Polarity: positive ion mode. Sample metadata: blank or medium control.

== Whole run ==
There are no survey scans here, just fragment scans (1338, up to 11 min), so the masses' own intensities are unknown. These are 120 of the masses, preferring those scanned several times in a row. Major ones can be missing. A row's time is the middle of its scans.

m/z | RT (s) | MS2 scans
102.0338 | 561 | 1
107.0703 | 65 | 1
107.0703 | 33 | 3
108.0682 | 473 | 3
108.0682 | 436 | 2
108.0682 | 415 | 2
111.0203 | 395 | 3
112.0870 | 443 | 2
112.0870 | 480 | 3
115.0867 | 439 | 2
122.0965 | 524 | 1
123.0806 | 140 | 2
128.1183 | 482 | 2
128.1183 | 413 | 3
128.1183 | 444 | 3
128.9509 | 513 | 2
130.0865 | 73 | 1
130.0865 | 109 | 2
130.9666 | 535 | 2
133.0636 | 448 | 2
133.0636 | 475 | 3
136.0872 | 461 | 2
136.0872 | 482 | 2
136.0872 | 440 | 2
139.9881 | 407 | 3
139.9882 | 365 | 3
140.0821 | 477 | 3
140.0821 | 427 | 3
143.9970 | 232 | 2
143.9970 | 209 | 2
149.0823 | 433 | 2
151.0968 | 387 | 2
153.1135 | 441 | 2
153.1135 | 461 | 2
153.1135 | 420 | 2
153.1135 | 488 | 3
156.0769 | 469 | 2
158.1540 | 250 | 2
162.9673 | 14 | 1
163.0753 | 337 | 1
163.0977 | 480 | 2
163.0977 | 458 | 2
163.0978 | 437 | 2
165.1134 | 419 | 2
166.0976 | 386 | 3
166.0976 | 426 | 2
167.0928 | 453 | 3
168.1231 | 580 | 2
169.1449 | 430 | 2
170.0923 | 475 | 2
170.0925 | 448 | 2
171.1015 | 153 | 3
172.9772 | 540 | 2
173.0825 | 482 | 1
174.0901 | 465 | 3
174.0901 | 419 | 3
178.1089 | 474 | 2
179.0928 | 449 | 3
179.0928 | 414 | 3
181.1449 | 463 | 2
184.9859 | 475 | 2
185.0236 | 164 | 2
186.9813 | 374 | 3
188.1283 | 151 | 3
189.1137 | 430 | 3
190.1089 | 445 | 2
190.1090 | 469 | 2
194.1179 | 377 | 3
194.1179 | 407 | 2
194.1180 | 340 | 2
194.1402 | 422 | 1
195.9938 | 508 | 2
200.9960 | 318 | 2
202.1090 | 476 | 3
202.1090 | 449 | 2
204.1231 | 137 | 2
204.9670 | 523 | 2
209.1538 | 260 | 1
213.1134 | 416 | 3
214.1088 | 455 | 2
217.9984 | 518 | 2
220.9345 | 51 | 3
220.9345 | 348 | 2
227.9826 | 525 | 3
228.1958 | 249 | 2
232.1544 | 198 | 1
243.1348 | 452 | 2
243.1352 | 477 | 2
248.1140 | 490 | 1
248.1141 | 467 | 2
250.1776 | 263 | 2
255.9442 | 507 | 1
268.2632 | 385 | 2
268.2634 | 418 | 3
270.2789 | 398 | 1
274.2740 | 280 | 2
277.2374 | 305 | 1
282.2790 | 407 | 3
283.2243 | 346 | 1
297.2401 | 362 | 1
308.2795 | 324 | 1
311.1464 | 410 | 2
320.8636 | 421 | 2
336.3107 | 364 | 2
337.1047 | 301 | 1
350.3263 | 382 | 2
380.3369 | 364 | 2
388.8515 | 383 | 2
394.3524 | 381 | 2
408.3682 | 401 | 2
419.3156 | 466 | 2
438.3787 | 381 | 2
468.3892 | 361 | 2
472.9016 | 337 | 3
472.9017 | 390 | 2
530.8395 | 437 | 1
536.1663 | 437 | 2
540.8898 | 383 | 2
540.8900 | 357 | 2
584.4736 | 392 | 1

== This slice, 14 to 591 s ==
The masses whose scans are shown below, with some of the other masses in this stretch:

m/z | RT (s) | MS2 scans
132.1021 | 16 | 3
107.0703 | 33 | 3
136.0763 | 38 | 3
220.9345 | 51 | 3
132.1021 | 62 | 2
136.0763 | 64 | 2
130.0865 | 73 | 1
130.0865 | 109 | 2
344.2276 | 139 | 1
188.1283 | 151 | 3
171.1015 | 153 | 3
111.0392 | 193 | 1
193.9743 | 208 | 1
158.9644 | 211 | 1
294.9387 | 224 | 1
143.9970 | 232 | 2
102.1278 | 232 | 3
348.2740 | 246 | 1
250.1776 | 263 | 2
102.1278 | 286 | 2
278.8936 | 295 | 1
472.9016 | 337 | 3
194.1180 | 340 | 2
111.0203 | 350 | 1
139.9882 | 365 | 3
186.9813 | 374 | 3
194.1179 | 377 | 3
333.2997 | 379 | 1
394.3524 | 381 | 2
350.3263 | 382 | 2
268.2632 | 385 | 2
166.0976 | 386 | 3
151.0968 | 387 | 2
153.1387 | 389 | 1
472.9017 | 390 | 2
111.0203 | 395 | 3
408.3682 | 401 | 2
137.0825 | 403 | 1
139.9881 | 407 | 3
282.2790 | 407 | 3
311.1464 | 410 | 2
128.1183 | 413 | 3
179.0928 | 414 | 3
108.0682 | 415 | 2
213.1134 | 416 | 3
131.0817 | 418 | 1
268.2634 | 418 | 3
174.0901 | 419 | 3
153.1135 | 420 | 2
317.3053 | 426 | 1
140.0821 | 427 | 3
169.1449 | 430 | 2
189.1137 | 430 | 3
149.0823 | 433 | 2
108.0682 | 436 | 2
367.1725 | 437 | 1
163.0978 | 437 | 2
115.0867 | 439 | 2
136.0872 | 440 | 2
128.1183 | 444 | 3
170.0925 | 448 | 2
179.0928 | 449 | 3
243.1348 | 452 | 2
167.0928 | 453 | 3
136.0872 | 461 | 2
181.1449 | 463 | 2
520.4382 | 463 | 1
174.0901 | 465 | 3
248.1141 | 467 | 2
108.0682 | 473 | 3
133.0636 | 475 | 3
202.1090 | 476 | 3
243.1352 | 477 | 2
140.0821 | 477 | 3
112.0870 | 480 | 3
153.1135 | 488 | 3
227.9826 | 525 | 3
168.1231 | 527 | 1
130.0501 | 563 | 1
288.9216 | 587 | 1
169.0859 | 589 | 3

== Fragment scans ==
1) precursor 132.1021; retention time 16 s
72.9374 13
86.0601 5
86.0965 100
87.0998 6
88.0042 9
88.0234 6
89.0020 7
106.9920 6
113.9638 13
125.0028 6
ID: C6H14NO2+; most likely C6H13NO2 as [M+H]+. No structure assigned. Likely class: Carboxylic acids and derivatives.
Possible structures for C6H13NO2 [M+H]+ (probability):
Leucine, CC(C)CC(N)C(=O)O (0.22)
Isoleucine, CCC(C)C(N)C(=O)O (0.12)
Norleucine, CCCCC(N)C(=O)O (0.05)
none of these (0.61)
Peak formulas, by exact mass:
m/z 86.0965 C5H12N+ (loss of CH2O2)
m/z 86.0601 C4H8NO+ (loss of C2H6O)

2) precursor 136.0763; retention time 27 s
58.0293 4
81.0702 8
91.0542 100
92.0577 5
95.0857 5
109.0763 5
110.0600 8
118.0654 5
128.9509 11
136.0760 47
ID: The ion is C8H10NO+.
Peak formulas, by exact mass:
m/z 136.0760 C8H10NO+ precursor
m/z 118.0654 C8H8N+ (loss of H2O)
m/z 110.0600 C6H8NO+ (loss of C2H2)
m/z 91.0542 C7H7+ (loss of CH3NO)
m/z 81.0702 C6H9+ (loss of C2HNO)
m/z 58.0293 C2H4NO+ (loss of C6H6)

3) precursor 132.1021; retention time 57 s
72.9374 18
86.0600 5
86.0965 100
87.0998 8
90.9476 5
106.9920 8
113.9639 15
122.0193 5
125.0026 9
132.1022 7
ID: C6H14NO2+; most likely C6H13NO2 as [M+H]+. No structure assigned. Likely class: Carboxylic acids and derivatives.
Possible structures for C6H13NO2 [M+H]+ (probability):
Leucine, CC(C)CC(N)C(=O)O (0.23)
Isoleucine, CCC(C)C(N)C(=O)O (0.12)
Norleucine, CCCCC(N)C(=O)O (0.05)
none of these (0.60)
Peak formulas, by exact mass:
m/z 132.1022 C6H14NO2+ precursor
m/z 86.0965 C5H12N+ (loss of CH2O2)
m/z 86.0600 C4H8NO+ (loss of C2H6O)

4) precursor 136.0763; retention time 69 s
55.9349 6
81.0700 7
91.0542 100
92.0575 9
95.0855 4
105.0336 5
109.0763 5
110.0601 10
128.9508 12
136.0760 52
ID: The ion is C8H10NO+.
Peak formulas, by exact mass:
m/z 136.0760 C8H10NO+ precursor
m/z 110.0601 C6H8NO+ (loss of C2H2)
m/z 105.0336 C7H5O+ (loss of CH5N)
m/z 91.0542 C7H7+ (loss of CH3NO)
m/z 81.0700 C6H9+ (loss of C2HNO)

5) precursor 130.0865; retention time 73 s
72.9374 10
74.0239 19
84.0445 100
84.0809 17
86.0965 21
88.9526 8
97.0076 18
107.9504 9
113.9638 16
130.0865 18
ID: The ion is C6H12NO2+.
Peak formulas, by exact mass:
m/z 130.0865 C6H12NO2+ precursor
m/z 86.0965 C5H12N+ (loss of CO2)
m/z 84.0809 C5H10N+ (loss of CH2O2)
m/z 84.0445 C4H6NO+ (loss of C2H6O)
m/z 74.0239 C2H4NO2+ (loss of C4H8)

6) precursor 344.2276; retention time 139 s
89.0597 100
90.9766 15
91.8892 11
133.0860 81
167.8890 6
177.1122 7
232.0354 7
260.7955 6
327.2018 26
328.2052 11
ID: Likely heptaethylene glycol, OCCOCCOCCOCCOCCOCCOCCO (C14H30O8, [M+NH4]+). Likely class: Organooxygen compounds. A better scan would help confirm this.
Possible structures for C14H30O8 [M+NH4]+ (probability):
heptaethylene glycol, OCCOCCOCCOCCOCCOCCOCCO (0.88)
none of these (0.12)
Peak formulas, by exact mass:
m/z 327.2018 C14H31O8+ (loss of NH3)
m/z 177.1122 C8H17O4+ (piece *CCOCCOCCOCCO)
m/z 133.0860 C6H13O3+ (piece *CCOCCOCCO)
m/z 89.0597 C4H9O2+ (piece *CCOCCO)

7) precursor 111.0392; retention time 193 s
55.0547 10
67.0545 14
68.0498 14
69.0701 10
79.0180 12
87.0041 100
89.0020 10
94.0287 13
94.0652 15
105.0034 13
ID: Unknown.

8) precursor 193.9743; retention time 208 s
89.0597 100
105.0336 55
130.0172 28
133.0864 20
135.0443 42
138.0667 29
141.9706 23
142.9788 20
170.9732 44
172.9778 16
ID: Unknown.

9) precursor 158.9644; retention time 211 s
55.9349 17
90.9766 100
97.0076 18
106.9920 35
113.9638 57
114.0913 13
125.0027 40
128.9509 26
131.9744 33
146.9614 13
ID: No annotation.

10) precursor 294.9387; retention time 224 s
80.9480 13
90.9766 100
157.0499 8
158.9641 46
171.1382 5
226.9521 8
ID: Reads as salt cluster ion.

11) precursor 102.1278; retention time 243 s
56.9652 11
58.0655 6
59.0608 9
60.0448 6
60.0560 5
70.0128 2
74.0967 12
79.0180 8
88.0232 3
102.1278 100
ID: Likely Triethylamine, CCN(CC)CC (C6H15N, [M+H]+).

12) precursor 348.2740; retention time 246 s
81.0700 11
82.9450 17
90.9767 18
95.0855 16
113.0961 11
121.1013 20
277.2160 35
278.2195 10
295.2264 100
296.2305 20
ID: C18H38NO5+; most likely C18H34O5 as [M+NH4]+. No structure assigned. Likely class: Fatty Acyls.
Peak formulas, by exact mass:
m/z 295.2264 C18H31O3+ (loss of 2 H2O + NH3)
m/z 277.2160 C18H29O2+
m/z 121.1013 C9H13+
m/z 113.0961 C7H13O+
m/z 95.0855 C7H11+
m/z 81.0700 C6H9+

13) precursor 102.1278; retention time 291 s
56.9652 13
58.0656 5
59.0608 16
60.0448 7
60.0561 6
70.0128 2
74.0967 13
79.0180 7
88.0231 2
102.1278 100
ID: Best ion formula, uncertain: C6H16N+.

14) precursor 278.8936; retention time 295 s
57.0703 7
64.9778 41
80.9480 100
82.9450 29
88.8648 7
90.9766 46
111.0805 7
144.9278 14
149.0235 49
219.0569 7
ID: Reads as inorganic or metal-containing ion.

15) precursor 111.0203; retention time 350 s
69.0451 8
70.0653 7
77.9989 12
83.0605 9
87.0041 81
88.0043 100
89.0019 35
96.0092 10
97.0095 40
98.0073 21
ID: Not annotated.

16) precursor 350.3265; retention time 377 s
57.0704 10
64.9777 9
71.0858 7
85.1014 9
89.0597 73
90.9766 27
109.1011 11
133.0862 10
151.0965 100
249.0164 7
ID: C19H44NO4+; most likely C19H40O4 as [M+NH4]+. No structure assigned. Likely class: Organooxygen compounds.
Possible structures for C19H40O4 [M+NH4]+ (probability):
2-[2-(2-tridecoxyethoxy)ethoxy]ethanol, CCCCCCCCCCCCCOCCOCCOCCO (0.50)
2-[2-(2-tridecan-2-yloxyethoxy)ethoxy]ethanol, CCCCCCCCCCCC(C)OCCOCCOCCO (0.09)
none of these (0.41)
Peak formulas, by exact mass:
m/z 151.0965 C6H15O4+ (loss of C13H29N)
m/z 109.1011 C8H13+
m/z 85.1014 C6H13+
m/z 71.0858 C5H11+
m/z 57.0704 C4H9+

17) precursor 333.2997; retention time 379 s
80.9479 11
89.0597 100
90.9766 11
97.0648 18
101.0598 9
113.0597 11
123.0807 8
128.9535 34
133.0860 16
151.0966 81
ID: Appears at about the same time as scan 16, and together they fit one molecule, C19H40O4, as [M+NH4]+ there and [M+H]+ here. Tentatively 2-[2-(2-tridecoxyethoxy)ethoxy]ethanol, CCCCCCCCCCCCCOCCOCCOCCO or a related isomer (C19H40O4, [M+H]+). Likely class: Organooxygen compounds.
Peak formulas, by exact mass:
m/z 151.0966 C6H15O4+ (loss of C13H26)
m/z 123.0807 C8H11O+
m/z 113.0597 C6H9O2+
m/z 101.0598 C5H9O2+
m/z 97.0648 C6H9O+

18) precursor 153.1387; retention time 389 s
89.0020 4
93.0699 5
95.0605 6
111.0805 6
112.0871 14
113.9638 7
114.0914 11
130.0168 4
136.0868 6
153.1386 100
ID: The ion is C9H17N2+. Another ion of the same compound would help confirm this.

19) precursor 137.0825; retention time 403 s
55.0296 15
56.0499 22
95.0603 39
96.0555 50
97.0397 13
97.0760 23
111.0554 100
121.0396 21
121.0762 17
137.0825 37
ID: The ion is C6H9N4+.
Peak formulas, by exact mass:
m/z 137.0825 C6H9N4+ precursor
m/z 97.0760 C5H9N2+ (loss of CN2)
m/z 96.0555 C4H6N3+ (loss of C2H3N)
m/z 95.0603 C5H7N2+ (loss of CH2N2)
m/z 56.0499 C3H6N+ (loss of C3H3N3)
m/z 55.0296 C2H3N2+ (loss of C4H6N2)

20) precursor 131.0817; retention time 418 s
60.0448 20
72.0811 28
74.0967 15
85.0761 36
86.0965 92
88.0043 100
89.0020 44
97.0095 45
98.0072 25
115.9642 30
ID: C5H11N2O2+; most likely C5H10N2O2 as [M+H]+. No structure assigned. Some main peaks are unassigned, so the spectrum may be mixed.

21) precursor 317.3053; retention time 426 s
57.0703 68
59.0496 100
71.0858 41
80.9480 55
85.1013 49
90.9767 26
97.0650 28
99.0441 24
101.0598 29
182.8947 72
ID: C19H41O3+; most likely C19H40O3 as [M+H]+. No structure assigned.
Peak formulas, by exact mass:
m/z 101.0598 C5H9O2+
m/z 97.0650 C6H9O+
m/z 85.1013 C6H13+
m/z 71.0858 C5H11+
m/z 59.0496 C3H7O+
m/z 57.0703 C4H9+

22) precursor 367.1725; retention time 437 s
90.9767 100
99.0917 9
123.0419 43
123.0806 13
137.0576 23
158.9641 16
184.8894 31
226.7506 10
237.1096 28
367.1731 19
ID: Best ion formula, uncertain: C17H28NaO7+. This spectrum alone may not be enough to confirm it. Some main peaks are unassigned, so the spectrum may be mixed.

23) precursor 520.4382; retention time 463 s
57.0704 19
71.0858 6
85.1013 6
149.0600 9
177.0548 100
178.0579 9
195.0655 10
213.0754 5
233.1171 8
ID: C32H58NO4+; most likely C32H54O4 as [M+NH4]+. No structure assigned.
Peak formulas, by exact mass:
m/z 233.1171 C14H17O3+
m/z 195.0655 C10H11O4+
m/z 177.0548 C10H9O3+
m/z 149.0600 C9H9O2+
m/z 85.1013 C6H13+
m/z 71.0858 C5H11+
m/z 57.0704 C4H9+

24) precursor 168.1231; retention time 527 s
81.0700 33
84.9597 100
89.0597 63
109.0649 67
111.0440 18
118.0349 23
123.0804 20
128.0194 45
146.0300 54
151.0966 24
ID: C6H18NO4+; most likely C6H14O4 as [M+NH4]+. No structure assigned. Some main peaks are unassigned, so the spectrum may be mixed.

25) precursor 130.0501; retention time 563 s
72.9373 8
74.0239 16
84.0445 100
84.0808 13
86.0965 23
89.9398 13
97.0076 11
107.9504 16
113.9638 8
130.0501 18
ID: The ion is C5H8NO3+.
Peak formulas, by exact mass:
m/z 130.0501 C5H8NO3+ precursor
m/z 84.0445 C4H6NO+ (loss of CH2O2)
m/z 74.0239 C2H4NO2+ (loss of C3H4O)

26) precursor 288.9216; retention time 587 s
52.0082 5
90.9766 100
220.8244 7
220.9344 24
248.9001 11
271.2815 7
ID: Reads as inorganic or metal-containing ion.

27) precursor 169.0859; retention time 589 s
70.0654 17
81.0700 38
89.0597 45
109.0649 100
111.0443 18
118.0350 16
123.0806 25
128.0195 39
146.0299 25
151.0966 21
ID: Mass differences fit CH2O2 to 123.0806, C2H4O2 to 109.0649. Small ions: 123.0806 C8H11O+, 111.0443 C6H7O2+, 109.0649 C7H9O+, 89.0597 C4H9O2+, 81.0700 C6H9+. Possible markers: 89.0597 (polyethylene glycol unit).

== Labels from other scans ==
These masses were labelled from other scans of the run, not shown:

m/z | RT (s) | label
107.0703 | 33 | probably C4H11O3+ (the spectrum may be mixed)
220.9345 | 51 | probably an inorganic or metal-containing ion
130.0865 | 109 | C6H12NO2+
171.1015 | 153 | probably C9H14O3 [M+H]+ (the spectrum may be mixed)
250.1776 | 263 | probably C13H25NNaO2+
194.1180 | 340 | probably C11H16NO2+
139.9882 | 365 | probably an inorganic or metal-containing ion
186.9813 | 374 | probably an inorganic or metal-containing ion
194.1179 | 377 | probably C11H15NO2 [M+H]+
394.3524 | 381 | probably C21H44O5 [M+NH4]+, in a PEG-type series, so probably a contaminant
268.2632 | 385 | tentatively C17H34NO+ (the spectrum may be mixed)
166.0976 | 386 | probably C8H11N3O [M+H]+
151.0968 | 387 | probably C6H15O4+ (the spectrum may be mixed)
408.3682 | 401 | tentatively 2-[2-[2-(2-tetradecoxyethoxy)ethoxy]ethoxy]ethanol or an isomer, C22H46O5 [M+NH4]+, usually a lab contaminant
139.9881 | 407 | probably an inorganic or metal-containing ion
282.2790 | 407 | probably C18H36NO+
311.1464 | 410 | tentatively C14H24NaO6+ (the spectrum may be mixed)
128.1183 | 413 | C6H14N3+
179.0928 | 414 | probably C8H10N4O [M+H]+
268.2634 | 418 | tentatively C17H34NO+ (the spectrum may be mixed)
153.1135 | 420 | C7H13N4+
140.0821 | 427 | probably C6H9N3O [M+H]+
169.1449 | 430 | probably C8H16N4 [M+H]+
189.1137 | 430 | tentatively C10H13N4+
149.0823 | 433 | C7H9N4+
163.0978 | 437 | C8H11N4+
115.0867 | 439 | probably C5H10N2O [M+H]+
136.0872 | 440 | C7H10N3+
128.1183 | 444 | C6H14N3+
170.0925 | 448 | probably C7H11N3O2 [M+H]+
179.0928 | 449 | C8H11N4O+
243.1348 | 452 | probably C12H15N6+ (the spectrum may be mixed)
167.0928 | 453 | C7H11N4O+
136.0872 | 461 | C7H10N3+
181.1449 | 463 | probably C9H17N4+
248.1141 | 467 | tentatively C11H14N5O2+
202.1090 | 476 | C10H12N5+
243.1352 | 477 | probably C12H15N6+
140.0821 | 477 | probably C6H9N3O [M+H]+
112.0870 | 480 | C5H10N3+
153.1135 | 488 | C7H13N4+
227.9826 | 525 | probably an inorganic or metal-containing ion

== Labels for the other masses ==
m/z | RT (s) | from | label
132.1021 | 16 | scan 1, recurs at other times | probably C6H13NO2 [M+H]+ (perhaps background, or a peak's tail)
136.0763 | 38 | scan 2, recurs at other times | C8H10NO+ (perhaps background, or a peak's tail)
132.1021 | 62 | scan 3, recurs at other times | probably C6H13NO2 [M+H]+ (perhaps background, or a peak's tail)
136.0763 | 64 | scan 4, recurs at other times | C8H10NO+ (perhaps background, or a peak's tail)
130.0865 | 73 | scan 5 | C6H12NO2+
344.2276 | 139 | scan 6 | likely heptaethylene glycol, C14H30O8 [M+NH4]+, usually a lab contaminant
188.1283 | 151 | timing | probably [M+NH4]+ of the molecule that gives 171.1015 (C9H14O3)
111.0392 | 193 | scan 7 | unassigned
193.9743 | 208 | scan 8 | unassigned
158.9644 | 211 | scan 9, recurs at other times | unassigned (perhaps background, or a peak's tail)
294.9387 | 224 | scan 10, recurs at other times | probably a salt cluster ion (perhaps background, or a peak's tail)
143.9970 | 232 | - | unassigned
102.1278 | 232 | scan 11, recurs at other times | likely Triethylamine, C6H15N [M+H]+, usually a lab contaminant (perhaps background, or a peak's tail)
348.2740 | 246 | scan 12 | probably C18H34O5 [M+NH4]+
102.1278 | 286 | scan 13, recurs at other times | tentatively C6H16N+ (perhaps background, or a peak's tail)
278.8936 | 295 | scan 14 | probably an inorganic or metal-containing ion
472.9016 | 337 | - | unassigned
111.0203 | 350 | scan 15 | unassigned
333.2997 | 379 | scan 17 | tentatively 2-[2-(2-tridecoxyethoxy)ethoxy]ethanol or an isomer, C19H40O4 [M+H]+, usually a lab contaminant
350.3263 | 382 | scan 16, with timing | probably [M+NH4]+ of the molecule that gives 333.2997 (tentatively 2-[2-(2-tridecoxyethoxy)ethoxy]ethanol or an isomer), usually a lab contaminant
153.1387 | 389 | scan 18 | probably C9H17N2+
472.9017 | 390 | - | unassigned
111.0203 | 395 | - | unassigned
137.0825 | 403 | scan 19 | C6H9N4+
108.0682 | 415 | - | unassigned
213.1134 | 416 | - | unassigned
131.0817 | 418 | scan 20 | probably C5H10N2O2 [M+H]+ (the spectrum may be mixed)
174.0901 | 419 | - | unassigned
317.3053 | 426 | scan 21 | probably C19H40O3 [M+H]+
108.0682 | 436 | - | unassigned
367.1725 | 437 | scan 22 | tentatively C17H28NaO7+ (the spectrum may be mixed)
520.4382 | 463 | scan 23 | probably C32H54O4 [M+NH4]+
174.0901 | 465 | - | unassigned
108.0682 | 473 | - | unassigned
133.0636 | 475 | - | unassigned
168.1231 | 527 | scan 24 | probably C6H14O4 [M+NH4]+ (the spectrum may be mixed)
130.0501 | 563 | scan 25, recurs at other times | C5H8NO3+ (perhaps background, or a peak's tail)
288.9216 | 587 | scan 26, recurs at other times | probably an inorganic or metal-containing ion (perhaps background, or a peak's tail)
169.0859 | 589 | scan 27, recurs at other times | unassigned (perhaps background, or a peak's tail)

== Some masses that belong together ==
- At 153 s, 2 masses probably come from one molecule, C9H14O3: 171.1015 [M+H]+ and 188.1283 [M+NH4]+.
- At 379 s, 2 masses probably come from one molecule, tentatively 2-[2-(2-tridecoxyethoxy)ethoxy]ethanol or an isomer (C19H40O4), usually a lab contaminant: 333.2997 [M+H]+ and 350.3263 [M+NH4]+.